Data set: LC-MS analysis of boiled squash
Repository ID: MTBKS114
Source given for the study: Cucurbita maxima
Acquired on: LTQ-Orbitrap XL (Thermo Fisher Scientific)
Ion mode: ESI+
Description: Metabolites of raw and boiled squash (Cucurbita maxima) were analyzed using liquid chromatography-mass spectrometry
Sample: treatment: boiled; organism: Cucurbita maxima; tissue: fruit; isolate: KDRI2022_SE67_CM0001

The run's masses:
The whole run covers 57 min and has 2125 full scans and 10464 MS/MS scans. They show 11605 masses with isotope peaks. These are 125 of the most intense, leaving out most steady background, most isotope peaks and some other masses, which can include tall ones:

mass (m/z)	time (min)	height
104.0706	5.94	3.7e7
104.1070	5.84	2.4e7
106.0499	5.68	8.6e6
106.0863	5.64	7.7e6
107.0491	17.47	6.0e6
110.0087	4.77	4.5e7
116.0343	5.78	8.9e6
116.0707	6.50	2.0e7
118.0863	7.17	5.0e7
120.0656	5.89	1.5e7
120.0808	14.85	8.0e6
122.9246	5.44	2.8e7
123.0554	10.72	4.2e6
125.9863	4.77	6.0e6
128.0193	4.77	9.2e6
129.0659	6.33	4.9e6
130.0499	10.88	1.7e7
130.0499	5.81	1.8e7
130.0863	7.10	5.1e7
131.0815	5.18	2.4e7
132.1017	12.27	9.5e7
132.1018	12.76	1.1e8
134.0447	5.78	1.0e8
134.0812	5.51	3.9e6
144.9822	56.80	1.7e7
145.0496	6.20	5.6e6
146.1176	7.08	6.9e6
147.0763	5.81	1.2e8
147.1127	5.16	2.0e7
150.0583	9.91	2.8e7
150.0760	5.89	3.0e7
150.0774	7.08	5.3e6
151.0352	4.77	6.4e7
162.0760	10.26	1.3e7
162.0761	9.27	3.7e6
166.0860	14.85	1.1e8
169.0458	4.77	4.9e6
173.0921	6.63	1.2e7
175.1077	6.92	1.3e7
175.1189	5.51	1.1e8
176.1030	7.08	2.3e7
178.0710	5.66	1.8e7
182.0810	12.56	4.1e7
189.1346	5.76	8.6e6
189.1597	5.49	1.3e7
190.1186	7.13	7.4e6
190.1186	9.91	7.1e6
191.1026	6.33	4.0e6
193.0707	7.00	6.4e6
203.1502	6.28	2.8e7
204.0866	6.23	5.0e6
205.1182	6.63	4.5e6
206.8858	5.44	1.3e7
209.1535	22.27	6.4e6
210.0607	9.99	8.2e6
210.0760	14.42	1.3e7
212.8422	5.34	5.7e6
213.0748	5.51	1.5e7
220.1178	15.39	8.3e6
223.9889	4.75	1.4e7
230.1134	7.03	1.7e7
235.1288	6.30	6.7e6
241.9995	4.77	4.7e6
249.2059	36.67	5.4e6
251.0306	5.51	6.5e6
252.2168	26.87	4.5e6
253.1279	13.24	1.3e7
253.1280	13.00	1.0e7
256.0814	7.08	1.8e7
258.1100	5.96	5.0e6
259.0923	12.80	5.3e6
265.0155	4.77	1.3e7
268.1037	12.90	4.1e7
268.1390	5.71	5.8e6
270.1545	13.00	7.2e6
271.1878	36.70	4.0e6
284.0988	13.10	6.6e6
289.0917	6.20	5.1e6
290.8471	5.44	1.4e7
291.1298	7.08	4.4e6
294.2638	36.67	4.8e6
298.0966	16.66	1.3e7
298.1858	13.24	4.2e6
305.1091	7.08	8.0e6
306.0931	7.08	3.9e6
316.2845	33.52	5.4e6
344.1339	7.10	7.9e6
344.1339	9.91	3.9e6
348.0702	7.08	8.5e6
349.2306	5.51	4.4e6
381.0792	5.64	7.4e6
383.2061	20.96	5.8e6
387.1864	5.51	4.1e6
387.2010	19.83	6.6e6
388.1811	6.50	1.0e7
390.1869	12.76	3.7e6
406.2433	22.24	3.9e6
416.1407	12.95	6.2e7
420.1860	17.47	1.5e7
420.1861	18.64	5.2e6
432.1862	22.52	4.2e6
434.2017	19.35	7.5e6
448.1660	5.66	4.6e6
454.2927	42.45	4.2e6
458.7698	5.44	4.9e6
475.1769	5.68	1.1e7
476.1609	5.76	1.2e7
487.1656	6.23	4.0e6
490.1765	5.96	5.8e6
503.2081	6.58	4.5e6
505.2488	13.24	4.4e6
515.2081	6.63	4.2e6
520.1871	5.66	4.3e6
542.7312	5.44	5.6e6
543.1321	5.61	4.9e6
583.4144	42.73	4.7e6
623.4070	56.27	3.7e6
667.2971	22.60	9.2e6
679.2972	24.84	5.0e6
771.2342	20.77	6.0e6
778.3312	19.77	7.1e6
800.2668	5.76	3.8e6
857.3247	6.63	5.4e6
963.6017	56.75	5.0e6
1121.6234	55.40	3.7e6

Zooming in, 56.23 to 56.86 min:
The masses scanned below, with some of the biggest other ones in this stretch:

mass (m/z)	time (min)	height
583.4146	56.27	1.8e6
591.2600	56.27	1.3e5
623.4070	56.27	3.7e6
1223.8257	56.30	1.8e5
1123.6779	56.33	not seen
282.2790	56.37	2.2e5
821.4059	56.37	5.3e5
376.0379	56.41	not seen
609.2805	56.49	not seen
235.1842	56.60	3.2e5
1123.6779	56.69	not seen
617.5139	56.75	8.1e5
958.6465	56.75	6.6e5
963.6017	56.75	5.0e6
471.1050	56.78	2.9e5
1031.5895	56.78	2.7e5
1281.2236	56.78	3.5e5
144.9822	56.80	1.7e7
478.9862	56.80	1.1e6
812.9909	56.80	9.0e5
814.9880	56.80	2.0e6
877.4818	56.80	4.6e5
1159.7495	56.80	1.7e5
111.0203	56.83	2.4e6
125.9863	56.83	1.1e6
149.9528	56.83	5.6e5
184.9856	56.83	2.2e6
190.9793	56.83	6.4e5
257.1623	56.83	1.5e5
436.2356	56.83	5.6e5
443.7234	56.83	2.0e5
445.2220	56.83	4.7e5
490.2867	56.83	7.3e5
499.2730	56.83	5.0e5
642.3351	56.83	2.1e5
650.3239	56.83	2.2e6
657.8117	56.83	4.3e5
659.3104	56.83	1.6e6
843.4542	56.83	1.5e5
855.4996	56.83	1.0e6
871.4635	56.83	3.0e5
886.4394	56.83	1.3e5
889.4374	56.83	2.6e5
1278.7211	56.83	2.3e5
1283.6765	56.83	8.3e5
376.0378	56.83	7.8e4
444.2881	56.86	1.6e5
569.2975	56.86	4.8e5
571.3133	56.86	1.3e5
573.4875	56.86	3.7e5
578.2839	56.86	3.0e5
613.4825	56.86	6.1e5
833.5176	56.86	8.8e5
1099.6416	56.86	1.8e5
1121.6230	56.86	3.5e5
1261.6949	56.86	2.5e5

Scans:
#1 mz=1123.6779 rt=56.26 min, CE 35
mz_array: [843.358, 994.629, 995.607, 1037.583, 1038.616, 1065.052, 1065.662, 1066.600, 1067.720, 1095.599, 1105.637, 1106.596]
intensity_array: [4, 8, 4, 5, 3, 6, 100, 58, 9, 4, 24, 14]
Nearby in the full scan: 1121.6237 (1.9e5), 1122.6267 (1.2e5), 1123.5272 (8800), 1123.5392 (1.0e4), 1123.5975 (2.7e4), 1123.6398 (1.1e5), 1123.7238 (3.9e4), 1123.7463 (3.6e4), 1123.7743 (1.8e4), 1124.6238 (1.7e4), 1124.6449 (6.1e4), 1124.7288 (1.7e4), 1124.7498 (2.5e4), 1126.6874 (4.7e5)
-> [M+Na]+ of C60H92N8O11; a weak lead is Aureobasidin A, CCC(C)C1NC(=O)C2CCCN2C(=O)C(Cc2ccccc2)N(C)C(=O)C(Cc2ccccc2)NC(=O)C(C(C)C)N(C)C(=O)C(C(C)CC)OC(=O)C(C(C)(C)O)N(C)C(=O)C(CC(C)C)NC(=O)C(C(C)C)N(C)C1=O or something close to it. A better scan would help confirm this.
Chance of each structure for C60H92N8O11 [M+Na]+: Aureobasidin A, CCC(C)C1NC(=O)C2CCCN2C(=O)C(Cc2ccccc2)N(C)C(=O)C(Cc2ccccc2)NC(=O)C(C(C)C)N(C)C(=O)C(C(C)CC)OC(=O)C(C(C)(C)O)N(C)C(=O)C(CC(C)C)NC(=O)C(C(C)C)N(C)C1=O: 14%; something else: 86%

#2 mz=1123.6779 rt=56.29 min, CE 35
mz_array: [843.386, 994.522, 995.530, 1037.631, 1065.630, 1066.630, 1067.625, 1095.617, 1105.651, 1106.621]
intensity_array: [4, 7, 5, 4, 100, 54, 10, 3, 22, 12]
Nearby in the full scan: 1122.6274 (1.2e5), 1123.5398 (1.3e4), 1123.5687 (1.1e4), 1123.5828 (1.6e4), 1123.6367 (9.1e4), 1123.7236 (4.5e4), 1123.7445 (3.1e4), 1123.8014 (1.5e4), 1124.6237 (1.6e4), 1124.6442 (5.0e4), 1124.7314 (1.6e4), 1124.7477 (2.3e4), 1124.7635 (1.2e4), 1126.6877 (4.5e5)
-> [M+Na]+ of C60H92N8O11; a weak lead is Aureobasidin A, CCC(C)C1NC(=O)C2CCCN2C(=O)C(Cc2ccccc2)N(C)C(=O)C(Cc2ccccc2)NC(=O)C(C(C)C)N(C)C(=O)C(C(C)CC)OC(=O)C(C(C)(C)O)N(C)C(=O)C(CC(C)C)NC(=O)C(C(C)C)N(C)C1=O or something close to it. A better scan would help confirm this.
Peaks: m/z 994.522 C52H73N7NaO11+ loss of C8H19N
Chance of each structure for C60H92N8O11 [M+Na]+: Aureobasidin A, CCC(C)C1NC(=O)C2CCCN2C(=O)C(Cc2ccccc2)N(C)C(=O)C(Cc2ccccc2)NC(=O)C(C(C)C)N(C)C(=O)C(C(C)CC)OC(=O)C(C(C)(C)O)N(C)C(=O)C(CC(C)C)NC(=O)C(C(C)C)N(C)C1=O: 14%; something else: 86%

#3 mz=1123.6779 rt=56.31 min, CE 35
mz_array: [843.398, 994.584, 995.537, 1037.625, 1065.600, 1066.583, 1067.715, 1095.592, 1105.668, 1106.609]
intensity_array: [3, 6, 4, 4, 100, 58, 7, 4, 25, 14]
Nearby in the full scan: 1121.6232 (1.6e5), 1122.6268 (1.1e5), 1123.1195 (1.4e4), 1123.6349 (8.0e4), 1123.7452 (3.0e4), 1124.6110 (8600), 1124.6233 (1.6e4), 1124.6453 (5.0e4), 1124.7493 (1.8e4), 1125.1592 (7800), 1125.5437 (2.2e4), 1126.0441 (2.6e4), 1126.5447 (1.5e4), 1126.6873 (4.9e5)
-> [M+Na]+ of C60H92N8O11; a weak lead is Aureobasidin A, CCC(C)C1NC(=O)C2CCCN2C(=O)C(Cc2ccccc2)N(C)C(=O)C(Cc2ccccc2)NC(=O)C(C(C)C)N(C)C(=O)C(C(C)CC)OC(=O)C(C(C)(C)O)N(C)C(=O)C(CC(C)C)NC(=O)C(C(C)C)N(C)C1=O or something close to it. A better scan would help confirm this.
Peaks: m/z 1105.668 C60H90N8NaO10+ loss of H2O; m/z 1065.600 C56H82N8NaO11+ loss of C4H10
Chance of each structure for C60H92N8O11 [M+Na]+: Aureobasidin A, CCC(C)C1NC(=O)C2CCCN2C(=O)C(Cc2ccccc2)N(C)C(=O)C(Cc2ccccc2)NC(=O)C(C(C)C)N(C)C(=O)C(C(C)CC)OC(=O)C(C(C)(C)O)N(C)C(=O)C(CC(C)C)NC(=O)C(C(C)C)N(C)C1=O: 14%; something else: 86%

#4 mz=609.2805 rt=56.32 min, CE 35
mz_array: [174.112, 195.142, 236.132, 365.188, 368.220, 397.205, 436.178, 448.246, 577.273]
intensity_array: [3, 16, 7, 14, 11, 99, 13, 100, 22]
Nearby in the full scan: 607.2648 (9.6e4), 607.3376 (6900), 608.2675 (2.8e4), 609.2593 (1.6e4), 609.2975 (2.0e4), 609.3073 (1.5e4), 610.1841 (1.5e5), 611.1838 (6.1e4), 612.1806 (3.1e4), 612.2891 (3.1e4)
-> Tentatively Reserpine, COC(=O)C1C2CC3c4[nH]c5cc(OC)ccc5c4CCN3CC2CC(OC(=O)c2cc(OC)c(OC)c(OC)c2)C1OC (C33H40N2O9, [M+H]+). Likely class: Corynanthean-type alkaloids.
Peaks: m/z 448.246 C28H34NO4+ loss of C5H7NO5; m/z 436.178 C25H26NO6+ loss of C8H15NO3
Chance of each structure for C33H40N2O9 [M+H]+: Reserpine, COC(=O)C1C2CC3c4[nH]c5cc(OC)ccc5c4CCN3CC2CC(OC(=O)c2cc(OC)c(OC)c(OC)c2)C1OC: 56%; Methoserpidine, COC(=O)C1C2CC3c4[nH]c5ccc(OC)cc5c4CCN3CC2CC(OC(=O)c2cc(OC)c(OC)c(OC)c2)C1OC: 21%; COC(=O)C1=C(OC)C(OC(=O)c2cc(OC)c(OC)c(OC)c2)CC2CN3CCC4c5ccc(OC)cc5NC4C3CC12: 4%; something else: 19%

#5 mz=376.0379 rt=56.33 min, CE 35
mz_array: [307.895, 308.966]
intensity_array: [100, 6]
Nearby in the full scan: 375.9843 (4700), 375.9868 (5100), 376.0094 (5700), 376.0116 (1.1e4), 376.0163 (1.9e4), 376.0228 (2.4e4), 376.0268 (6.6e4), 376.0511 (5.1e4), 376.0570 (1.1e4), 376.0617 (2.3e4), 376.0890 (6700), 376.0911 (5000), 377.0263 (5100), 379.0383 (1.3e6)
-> Ion formula probably C15H17Cl3N3O2+. Some main peaks are unassigned, so the spectrum may be mixed.

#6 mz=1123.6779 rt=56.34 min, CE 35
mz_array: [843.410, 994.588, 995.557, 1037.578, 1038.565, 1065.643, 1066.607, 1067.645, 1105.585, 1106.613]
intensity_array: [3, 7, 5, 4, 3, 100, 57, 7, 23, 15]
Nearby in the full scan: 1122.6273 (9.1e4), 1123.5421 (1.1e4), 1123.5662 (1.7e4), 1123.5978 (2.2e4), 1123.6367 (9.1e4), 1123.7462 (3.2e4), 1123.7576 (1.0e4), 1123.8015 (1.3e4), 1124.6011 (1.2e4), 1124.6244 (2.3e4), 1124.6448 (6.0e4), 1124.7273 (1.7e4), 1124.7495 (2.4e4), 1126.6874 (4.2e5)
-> Ion formula probably C60H92N8NaO11+. A better scan would help confirm this.

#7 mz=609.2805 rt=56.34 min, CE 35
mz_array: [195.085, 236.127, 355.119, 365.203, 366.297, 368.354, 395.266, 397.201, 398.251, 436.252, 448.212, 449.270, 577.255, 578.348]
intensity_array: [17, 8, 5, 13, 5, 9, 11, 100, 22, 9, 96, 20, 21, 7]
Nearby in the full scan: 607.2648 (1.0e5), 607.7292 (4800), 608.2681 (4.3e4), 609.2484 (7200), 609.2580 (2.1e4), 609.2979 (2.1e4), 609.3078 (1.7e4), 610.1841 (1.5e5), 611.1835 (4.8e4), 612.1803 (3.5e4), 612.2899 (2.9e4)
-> Tentatively Reserpine, COC(=O)C1C2CC3c4[nH]c5cc(OC)ccc5c4CCN3CC2CC(OC(=O)c2cc(OC)c(OC)c(OC)c2)C1OC (C33H40N2O9, [M+H]+). A better scan would help confirm this.
Peaks: m/z 577.255 C32H37N2O8+ loss of CH4O; m/z 449.270 C29H37O4+ loss of C4H4N2O5; m/z 448.212 C27H30NO5+ loss of C6H11NO4; m/z 397.201 C24H29O5+; m/z 365.203 C26H25N2+; m/z 355.119 C20H19O6+; m/z 236.127 C13H18NO3+; m/z 195.085 C7H15O6+
Chance of each structure for C33H40N2O9 [M+H]+: Reserpine, COC(=O)C1C2CC3c4[nH]c5cc(OC)ccc5c4CCN3CC2CC(OC(=O)c2cc(OC)c(OC)c(OC)c2)C1OC: 52%; Methoserpidine, COC(=O)C1C2CC3c4[nH]c5ccc(OC)cc5c4CCN3CC2CC(OC(=O)c2cc(OC)c(OC)c(OC)c2)C1OC: 10%; something else: 38%

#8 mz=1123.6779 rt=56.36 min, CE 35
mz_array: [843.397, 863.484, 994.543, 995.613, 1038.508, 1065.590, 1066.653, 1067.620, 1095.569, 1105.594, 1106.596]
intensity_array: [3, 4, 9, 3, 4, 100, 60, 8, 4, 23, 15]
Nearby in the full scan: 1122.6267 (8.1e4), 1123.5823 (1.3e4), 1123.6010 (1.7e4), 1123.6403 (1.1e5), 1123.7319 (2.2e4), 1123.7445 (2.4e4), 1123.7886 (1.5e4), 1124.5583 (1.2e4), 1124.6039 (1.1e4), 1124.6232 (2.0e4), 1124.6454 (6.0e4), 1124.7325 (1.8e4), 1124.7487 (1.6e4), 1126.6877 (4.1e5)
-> [M+Na]+ of C60H92N8O11; a weak lead is Aureobasidin A, CCC(C)C1NC(=O)C2CCCN2C(=O)C(Cc2ccccc2)N(C)C(=O)C(Cc2ccccc2)NC(=O)C(C(C)C)N(C)C(=O)C(C(C)CC)OC(=O)C(C(C)(C)O)N(C)C(=O)C(CC(C)C)NC(=O)C(C(C)C)N(C)C1=O or something close to it. A better scan would help confirm this.
Peaks: m/z 1067.620 C56H84N8NaO11+ loss of C4H8; m/z 1065.590 C56H82N8NaO11+ loss of C4H10; m/z 994.543 C54H77N5NaO11+ loss of C6H15N3
Chance of each structure for C60H92N8O11 [M+Na]+: Aureobasidin A, CCC(C)C1NC(=O)C2CCCN2C(=O)C(Cc2ccccc2)N(C)C(=O)C(Cc2ccccc2)NC(=O)C(C(C)C)N(C)C(=O)C(C(C)CC)OC(=O)C(C(C)(C)O)N(C)C(=O)C(CC(C)C)NC(=O)C(C(C)C)N(C)C1=O: 14%; something else: 86%

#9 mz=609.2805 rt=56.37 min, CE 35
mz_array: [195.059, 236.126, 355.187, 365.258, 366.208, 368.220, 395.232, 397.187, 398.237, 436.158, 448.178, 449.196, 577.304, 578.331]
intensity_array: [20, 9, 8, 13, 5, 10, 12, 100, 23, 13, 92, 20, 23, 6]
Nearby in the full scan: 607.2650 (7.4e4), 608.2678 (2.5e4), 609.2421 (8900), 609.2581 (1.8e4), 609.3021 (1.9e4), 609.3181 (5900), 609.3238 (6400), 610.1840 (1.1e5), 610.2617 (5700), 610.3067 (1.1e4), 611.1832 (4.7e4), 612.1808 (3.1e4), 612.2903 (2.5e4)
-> Tentatively Reserpine, COC(=O)C1C2CC3c4[nH]c5cc(OC)ccc5c4CCN3CC2CC(OC(=O)c2cc(OC)c(OC)c(OC)c2)C1OC (C33H40N2O9, [M+H]+). A better scan would help confirm this.
Peaks: m/z 449.196 C27H29O6+ loss of C6H12N2O3; m/z 448.178 C26H26NO6+ loss of C7H15NO3; m/z 436.158 C21H26NO9+ loss of C12H15N; m/z 395.232 C24H31N2O3+; m/z 368.220 C23H30NO3+; m/z 366.208 C23H28NO3+; m/z 365.258 C24H33N2O+; m/z 355.187 C17H27N2O6+; m/z 236.126 C13H18NO3+
Chance of each structure for C33H40N2O9 [M+H]+: Reserpine, COC(=O)C1C2CC3c4[nH]c5cc(OC)ccc5c4CCN3CC2CC(OC(=O)c2cc(OC)c(OC)c(OC)c2)C1OC: 52%; Methoserpidine, COC(=O)C1C2CC3c4[nH]c5ccc(OC)cc5c4CCN3CC2CC(OC(=O)c2cc(OC)c(OC)c(OC)c2)C1OC: 17%; COC(=O)C1=C(OC)C(OC(=O)c2cc(OC)c(OC)c(OC)c2)CC2CN3CCC4c5ccc(OC)cc5NC4C3CC12: 3%; something else: 28%

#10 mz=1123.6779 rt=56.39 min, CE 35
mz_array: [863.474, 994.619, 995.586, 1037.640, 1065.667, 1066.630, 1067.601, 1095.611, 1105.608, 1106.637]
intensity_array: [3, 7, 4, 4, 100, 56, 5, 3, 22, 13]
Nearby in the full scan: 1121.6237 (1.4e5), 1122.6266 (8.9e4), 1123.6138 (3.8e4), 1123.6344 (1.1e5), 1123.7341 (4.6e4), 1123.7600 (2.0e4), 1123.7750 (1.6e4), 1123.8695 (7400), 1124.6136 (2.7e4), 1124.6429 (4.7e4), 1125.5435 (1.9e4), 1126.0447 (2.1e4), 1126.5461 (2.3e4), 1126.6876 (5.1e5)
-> [M+Na]+ of C60H92N8O11; a weak lead is Aureobasidin A, CCC(C)C1NC(=O)C2CCCN2C(=O)C(Cc2ccccc2)N(C)C(=O)C(Cc2ccccc2)NC(=O)C(C(C)C)N(C)C(=O)C(C(C)CC)OC(=O)C(C(C)(C)O)N(C)C(=O)C(CC(C)C)NC(=O)C(C(C)C)N(C)C1=O or something close to it. A better scan would help confirm this.

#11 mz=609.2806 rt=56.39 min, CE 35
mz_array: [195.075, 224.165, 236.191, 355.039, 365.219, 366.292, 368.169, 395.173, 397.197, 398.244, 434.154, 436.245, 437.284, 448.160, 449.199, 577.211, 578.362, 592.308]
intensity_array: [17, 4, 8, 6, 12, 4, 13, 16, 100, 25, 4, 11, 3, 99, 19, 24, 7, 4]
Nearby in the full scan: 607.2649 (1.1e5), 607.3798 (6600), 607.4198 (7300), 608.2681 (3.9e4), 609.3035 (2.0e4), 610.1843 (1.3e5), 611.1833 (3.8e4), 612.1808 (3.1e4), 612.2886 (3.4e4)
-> Tentatively Reserpine, COC(=O)C1C2CC3c4[nH]c5cc(OC)ccc5c4CCN3CC2CC(OC(=O)c2cc(OC)c(OC)c(OC)c2)C1OC (C33H40N2O9, [M+H]+). A better scan would help confirm this.
Peaks: m/z 448.160 C22H26NO9+ loss of C11H15N; m/z 368.169 C18H26NO7+; m/z 195.075 C9H11N2O3+
Chance of each structure for C33H40N2O9 [M+H]+: Reserpine, COC(=O)C1C2CC3c4[nH]c5cc(OC)ccc5c4CCN3CC2CC(OC(=O)c2cc(OC)c(OC)c(OC)c2)C1OC: 52%; Methoserpidine, COC(=O)C1C2CC3c4[nH]c5ccc(OC)cc5c4CCN3CC2CC(OC(=O)c2cc(OC)c(OC)c(OC)c2)C1OC: 10%; something else: 38%

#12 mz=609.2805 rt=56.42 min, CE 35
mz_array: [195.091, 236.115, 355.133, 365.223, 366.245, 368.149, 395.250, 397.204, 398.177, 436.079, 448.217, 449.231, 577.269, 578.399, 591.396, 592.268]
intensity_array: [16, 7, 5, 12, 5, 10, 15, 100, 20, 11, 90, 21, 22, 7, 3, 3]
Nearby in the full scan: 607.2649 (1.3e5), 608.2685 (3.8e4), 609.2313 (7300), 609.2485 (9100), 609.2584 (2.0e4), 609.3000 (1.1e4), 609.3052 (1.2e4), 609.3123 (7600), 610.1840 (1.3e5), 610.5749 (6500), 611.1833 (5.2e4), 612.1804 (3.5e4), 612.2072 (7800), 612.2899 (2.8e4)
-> Tentatively Reserpine, COC(=O)C1C2CC3c4[nH]c5cc(OC)ccc5c4CCN3CC2CC(OC(=O)c2cc(OC)c(OC)c(OC)c2)C1OC (C33H40N2O9, [M+H]+).
Peaks: m/z 398.177 C26H24NO3+; m/z 395.250 C28H31N2+; m/z 368.149 C21H22NO5+; m/z 366.245 C24H32NO2+; m/z 355.133 C24H19O3+; m/z 195.091 C13H11N2+
Chance of each structure for C33H40N2O9 [M+H]+: Reserpine, COC(=O)C1C2CC3c4[nH]c5cc(OC)ccc5c4CCN3CC2CC(OC(=O)c2cc(OC)c(OC)c(OC)c2)C1OC: 56%; Methoserpidine, COC(=O)C1C2CC3c4[nH]c5ccc(OC)cc5c4CCN3CC2CC(OC(=O)c2cc(OC)c(OC)c(OC)c2)C1OC: 15%; something else: 29%

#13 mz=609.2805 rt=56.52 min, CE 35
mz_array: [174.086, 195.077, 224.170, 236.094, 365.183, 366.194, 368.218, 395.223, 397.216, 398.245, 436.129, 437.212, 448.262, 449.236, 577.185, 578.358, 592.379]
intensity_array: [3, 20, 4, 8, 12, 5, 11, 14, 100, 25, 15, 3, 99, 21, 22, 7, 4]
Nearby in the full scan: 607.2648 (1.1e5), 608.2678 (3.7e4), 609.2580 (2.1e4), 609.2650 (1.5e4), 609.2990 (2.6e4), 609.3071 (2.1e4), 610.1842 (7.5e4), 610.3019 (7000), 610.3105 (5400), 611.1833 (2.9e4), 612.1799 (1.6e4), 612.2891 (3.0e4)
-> Tentatively Reserpine, COC(=O)C1C2CC3c4[nH]c5cc(OC)ccc5c4CCN3CC2CC(OC(=O)c2cc(OC)c(OC)c(OC)c2)C1OC (C33H40N2O9, [M+H]+).
Peaks: m/z 448.262 C32H34NO+; m/z 395.223 C25H31O4+; m/z 195.077 C9H11N2O3+
Chance of each structure for C33H40N2O9 [M+H]+: Reserpine, COC(=O)C1C2CC3c4[nH]c5cc(OC)ccc5c4CCN3CC2CC(OC(=O)c2cc(OC)c(OC)c(OC)c2)C1OC: 56%; Methoserpidine, COC(=O)C1C2CC3c4[nH]c5ccc(OC)cc5c4CCN3CC2CC(OC(=O)c2cc(OC)c(OC)c(OC)c2)C1OC: 22%; COC(=O)C1=C(OC)C(OC(=O)c2cc(OC)c(OC)c(OC)c2)CC2CN3CCC4c5ccc(OC)cc5NC4C3CC12: 3%; something else: 19%

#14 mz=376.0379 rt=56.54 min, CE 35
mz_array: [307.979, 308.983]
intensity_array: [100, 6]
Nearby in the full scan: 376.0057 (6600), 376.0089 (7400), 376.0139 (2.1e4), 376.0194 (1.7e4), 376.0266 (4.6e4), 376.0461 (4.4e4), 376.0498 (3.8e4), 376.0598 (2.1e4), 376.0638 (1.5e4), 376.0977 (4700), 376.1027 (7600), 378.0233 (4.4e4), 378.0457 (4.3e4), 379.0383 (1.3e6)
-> Ion formula probably C15H17Cl3N3O2+. A better scan would help confirm this.

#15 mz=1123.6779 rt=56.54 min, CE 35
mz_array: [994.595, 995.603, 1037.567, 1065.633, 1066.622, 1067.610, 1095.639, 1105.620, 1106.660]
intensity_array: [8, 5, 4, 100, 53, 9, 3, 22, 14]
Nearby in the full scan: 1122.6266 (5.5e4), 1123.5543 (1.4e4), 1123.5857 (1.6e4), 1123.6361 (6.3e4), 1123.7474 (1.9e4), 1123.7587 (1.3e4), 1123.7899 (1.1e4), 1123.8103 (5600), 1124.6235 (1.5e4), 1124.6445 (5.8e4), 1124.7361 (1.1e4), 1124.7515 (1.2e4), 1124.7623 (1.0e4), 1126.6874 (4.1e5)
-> [M+Na]+ of C60H92N8O11; a weak lead is Aureobasidin A, CCC(C)C1NC(=O)C2CCCN2C(=O)C(Cc2ccccc2)N(C)C(=O)C(Cc2ccccc2)NC(=O)C(C(C)C)N(C)C(=O)C(C(C)CC)OC(=O)C(C(C)(C)O)N(C)C(=O)C(CC(C)C)NC(=O)C(C(C)C)N(C)C1=O or something close to it.
Peaks: m/z 1106.660 C60H89N7NaO11+ loss of NH3; m/z 1067.610 C56H84N8NaO11+ loss of C4H8; m/z 1066.622 C57H85N7NaO11+ loss of C3H7N; m/z 1037.567 C54H78N8NaO11+ loss of C6H14
Chance of each structure for C60H92N8O11 [M+Na]+: Aureobasidin A, CCC(C)C1NC(=O)C2CCCN2C(=O)C(Cc2ccccc2)N(C)C(=O)C(Cc2ccccc2)NC(=O)C(C(C)C)N(C)C(=O)C(C(C)CC)OC(=O)C(C(C)(C)O)N(C)C(=O)C(CC(C)C)NC(=O)C(C(C)C)N(C)C1=O: 11%; something else: 89%

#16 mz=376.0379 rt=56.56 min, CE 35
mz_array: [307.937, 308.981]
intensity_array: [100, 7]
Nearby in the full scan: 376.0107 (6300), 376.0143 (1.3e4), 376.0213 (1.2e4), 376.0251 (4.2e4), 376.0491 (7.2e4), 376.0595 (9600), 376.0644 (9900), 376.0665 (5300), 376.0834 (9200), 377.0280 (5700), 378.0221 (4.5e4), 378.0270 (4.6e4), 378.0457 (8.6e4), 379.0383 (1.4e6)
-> Ion formula probably C15H17Cl3N3O2+. A better scan would help confirm this. Some main peaks are unassigned, so the spectrum may be mixed.

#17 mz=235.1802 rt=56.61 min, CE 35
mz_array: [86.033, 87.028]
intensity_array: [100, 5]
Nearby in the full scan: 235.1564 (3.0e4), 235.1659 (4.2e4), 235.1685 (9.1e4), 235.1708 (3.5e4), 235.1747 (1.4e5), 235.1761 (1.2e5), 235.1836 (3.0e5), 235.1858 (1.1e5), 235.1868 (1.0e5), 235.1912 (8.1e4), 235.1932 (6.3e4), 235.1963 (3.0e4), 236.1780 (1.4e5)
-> Ion formula probably C14H23N2O+. Some main peaks are unassigned, so the spectrum may be mixed.

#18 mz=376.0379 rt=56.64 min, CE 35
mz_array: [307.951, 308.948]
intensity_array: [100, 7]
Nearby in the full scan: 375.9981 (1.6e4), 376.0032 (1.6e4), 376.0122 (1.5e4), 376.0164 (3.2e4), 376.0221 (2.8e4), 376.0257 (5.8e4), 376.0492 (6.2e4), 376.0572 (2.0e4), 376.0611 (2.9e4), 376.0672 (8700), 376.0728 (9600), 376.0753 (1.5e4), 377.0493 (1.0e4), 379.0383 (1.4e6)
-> Ion formula probably C15H17Cl3N3O2+. A better scan would help confirm this. Some main peaks are unassigned, so the spectrum may be mixed.

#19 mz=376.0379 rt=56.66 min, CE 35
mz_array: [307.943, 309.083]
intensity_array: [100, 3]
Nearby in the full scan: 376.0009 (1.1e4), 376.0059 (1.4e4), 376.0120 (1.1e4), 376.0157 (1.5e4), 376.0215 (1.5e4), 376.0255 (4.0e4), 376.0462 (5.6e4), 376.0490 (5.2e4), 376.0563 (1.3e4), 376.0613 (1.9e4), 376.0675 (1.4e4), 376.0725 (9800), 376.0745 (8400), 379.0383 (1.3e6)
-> Ion formula probably C15H17Cl3N3O2+. A better scan would help confirm this. Some main peaks are unassigned, so the spectrum may be mixed.

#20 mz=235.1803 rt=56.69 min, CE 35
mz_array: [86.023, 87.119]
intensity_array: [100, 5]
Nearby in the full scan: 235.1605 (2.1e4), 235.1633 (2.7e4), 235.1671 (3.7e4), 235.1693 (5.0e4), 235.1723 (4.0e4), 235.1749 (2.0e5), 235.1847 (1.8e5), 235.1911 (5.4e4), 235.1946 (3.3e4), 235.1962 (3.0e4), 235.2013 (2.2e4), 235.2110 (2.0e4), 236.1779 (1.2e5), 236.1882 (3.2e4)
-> Ion formula probably C14H23N2O+. Some main peaks are unassigned, so the spectrum may be mixed.

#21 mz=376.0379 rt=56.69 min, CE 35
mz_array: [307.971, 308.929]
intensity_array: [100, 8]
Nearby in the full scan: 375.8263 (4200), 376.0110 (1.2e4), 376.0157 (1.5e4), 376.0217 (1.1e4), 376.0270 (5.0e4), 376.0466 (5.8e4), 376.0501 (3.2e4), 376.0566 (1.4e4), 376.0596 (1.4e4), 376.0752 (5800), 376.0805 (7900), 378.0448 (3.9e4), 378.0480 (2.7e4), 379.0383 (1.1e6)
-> Ion formula probably C15H17Cl3N3O2+. A better scan would help confirm this. Some main peaks are unassigned, so the spectrum may be mixed.

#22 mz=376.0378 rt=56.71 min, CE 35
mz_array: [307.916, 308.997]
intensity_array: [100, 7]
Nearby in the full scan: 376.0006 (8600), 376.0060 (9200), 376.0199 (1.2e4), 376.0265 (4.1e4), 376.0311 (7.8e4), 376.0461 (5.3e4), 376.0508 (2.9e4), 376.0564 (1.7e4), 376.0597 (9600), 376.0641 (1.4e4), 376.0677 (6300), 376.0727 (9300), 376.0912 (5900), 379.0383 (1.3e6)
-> Ion formula probably C15H17Cl3N3O2+. A better scan would help confirm this. Some main peaks are unassigned, so the spectrum may be mixed.

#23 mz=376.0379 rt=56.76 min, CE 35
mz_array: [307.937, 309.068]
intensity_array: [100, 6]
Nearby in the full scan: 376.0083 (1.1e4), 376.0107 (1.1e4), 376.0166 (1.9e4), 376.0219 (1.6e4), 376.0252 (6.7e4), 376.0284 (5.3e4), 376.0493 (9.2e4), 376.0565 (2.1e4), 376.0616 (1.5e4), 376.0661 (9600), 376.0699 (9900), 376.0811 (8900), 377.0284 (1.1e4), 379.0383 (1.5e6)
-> Ion formula probably C15H17Cl3N3O2+. A better scan would help confirm this. Some main peaks are unassigned, so the spectrum may be mixed.

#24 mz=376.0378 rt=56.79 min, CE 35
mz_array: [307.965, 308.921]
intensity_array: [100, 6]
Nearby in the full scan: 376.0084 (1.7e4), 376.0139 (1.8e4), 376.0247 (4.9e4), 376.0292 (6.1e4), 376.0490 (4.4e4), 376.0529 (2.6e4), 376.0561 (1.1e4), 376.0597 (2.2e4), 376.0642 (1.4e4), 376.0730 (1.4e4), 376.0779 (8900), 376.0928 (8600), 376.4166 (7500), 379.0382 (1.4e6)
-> Likely Prochloraz, CCCN(CCOc1c(Cl)cc(Cl)cc1Cl)C(=O)n1ccnc1 (C15H16Cl3N3O2, [M+H]+). A better scan would help confirm this.
Chance of each structure for C15H16Cl3N3O2 [M+H]+: Prochloraz, CCCN(CCOc1c(Cl)cc(Cl)cc1Cl)C(=O)n1ccnc1: 76%; something else: 24%

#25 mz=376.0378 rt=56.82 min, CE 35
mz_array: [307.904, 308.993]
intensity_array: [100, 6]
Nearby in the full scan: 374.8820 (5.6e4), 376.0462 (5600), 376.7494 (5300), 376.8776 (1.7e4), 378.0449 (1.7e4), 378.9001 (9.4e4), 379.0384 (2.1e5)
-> Ion formula probably C15H17Cl3N3O2+. A better scan would help confirm this. Some main peaks are unassigned, so the spectrum may be mixed.

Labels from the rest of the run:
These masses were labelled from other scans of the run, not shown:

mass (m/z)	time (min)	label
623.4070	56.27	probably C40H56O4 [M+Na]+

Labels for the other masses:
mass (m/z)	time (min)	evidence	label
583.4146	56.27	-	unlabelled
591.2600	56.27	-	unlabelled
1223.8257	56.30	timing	probably [2M+Na]+ of the molecule that gives 623.4070 (C40H56O4)
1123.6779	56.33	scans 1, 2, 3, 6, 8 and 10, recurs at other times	tentatively Aureobasidin A or an isomer, C60H92N8O11 [M+Na]+ (not in the survey scan, so doubtful) (perhaps background, or a peak's tail)
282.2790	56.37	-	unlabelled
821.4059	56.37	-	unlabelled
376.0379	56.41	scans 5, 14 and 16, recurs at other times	tentatively C15H17Cl3N3O2+ (the spectrum may be mixed) (not in the survey scan, so doubtful) (perhaps background, or a peak's tail)
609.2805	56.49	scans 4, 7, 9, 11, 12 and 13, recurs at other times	tentatively Reserpine, C33H40N2O9 [M+H]+, often an added standard (not in the survey scan, so doubtful) (perhaps background, or a peak's tail)
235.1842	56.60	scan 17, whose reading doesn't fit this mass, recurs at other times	unlabelled (perhaps background, or a peak's tail)
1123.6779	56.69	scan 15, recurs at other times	tentatively Aureobasidin A or an isomer, C60H92N8O11 [M+Na]+ (not in the survey scan, so doubtful) (perhaps background, or a peak's tail)
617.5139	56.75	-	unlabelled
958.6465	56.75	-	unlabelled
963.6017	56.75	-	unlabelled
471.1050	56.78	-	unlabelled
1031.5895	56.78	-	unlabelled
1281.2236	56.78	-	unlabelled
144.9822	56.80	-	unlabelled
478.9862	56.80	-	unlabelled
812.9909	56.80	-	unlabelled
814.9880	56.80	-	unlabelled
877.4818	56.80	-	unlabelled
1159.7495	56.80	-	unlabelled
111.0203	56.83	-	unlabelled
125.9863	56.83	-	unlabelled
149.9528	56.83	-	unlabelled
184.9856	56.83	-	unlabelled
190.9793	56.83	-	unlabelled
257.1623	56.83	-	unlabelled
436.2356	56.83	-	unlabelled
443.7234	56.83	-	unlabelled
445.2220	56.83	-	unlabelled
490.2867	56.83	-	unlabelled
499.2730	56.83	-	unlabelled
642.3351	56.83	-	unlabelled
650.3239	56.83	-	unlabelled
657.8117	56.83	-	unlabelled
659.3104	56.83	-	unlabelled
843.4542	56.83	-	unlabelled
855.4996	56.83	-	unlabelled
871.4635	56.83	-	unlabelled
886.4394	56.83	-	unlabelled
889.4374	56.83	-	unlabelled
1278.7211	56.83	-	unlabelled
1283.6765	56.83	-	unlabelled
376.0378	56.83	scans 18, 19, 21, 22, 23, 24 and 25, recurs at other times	likely Prochloraz, C15H16Cl3N3O2 [M+H]+ (perhaps background, or a peak's tail)
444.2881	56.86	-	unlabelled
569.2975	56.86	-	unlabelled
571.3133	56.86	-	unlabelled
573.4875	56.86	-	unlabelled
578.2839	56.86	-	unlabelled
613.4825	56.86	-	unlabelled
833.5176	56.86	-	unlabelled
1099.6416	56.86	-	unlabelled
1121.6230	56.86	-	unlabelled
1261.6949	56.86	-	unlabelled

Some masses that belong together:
- At 56.27 min, 2 masses probably come from one molecule, C40H56O4: 623.4070 [M+Na]+ and 1223.8257 [2M+Na]+.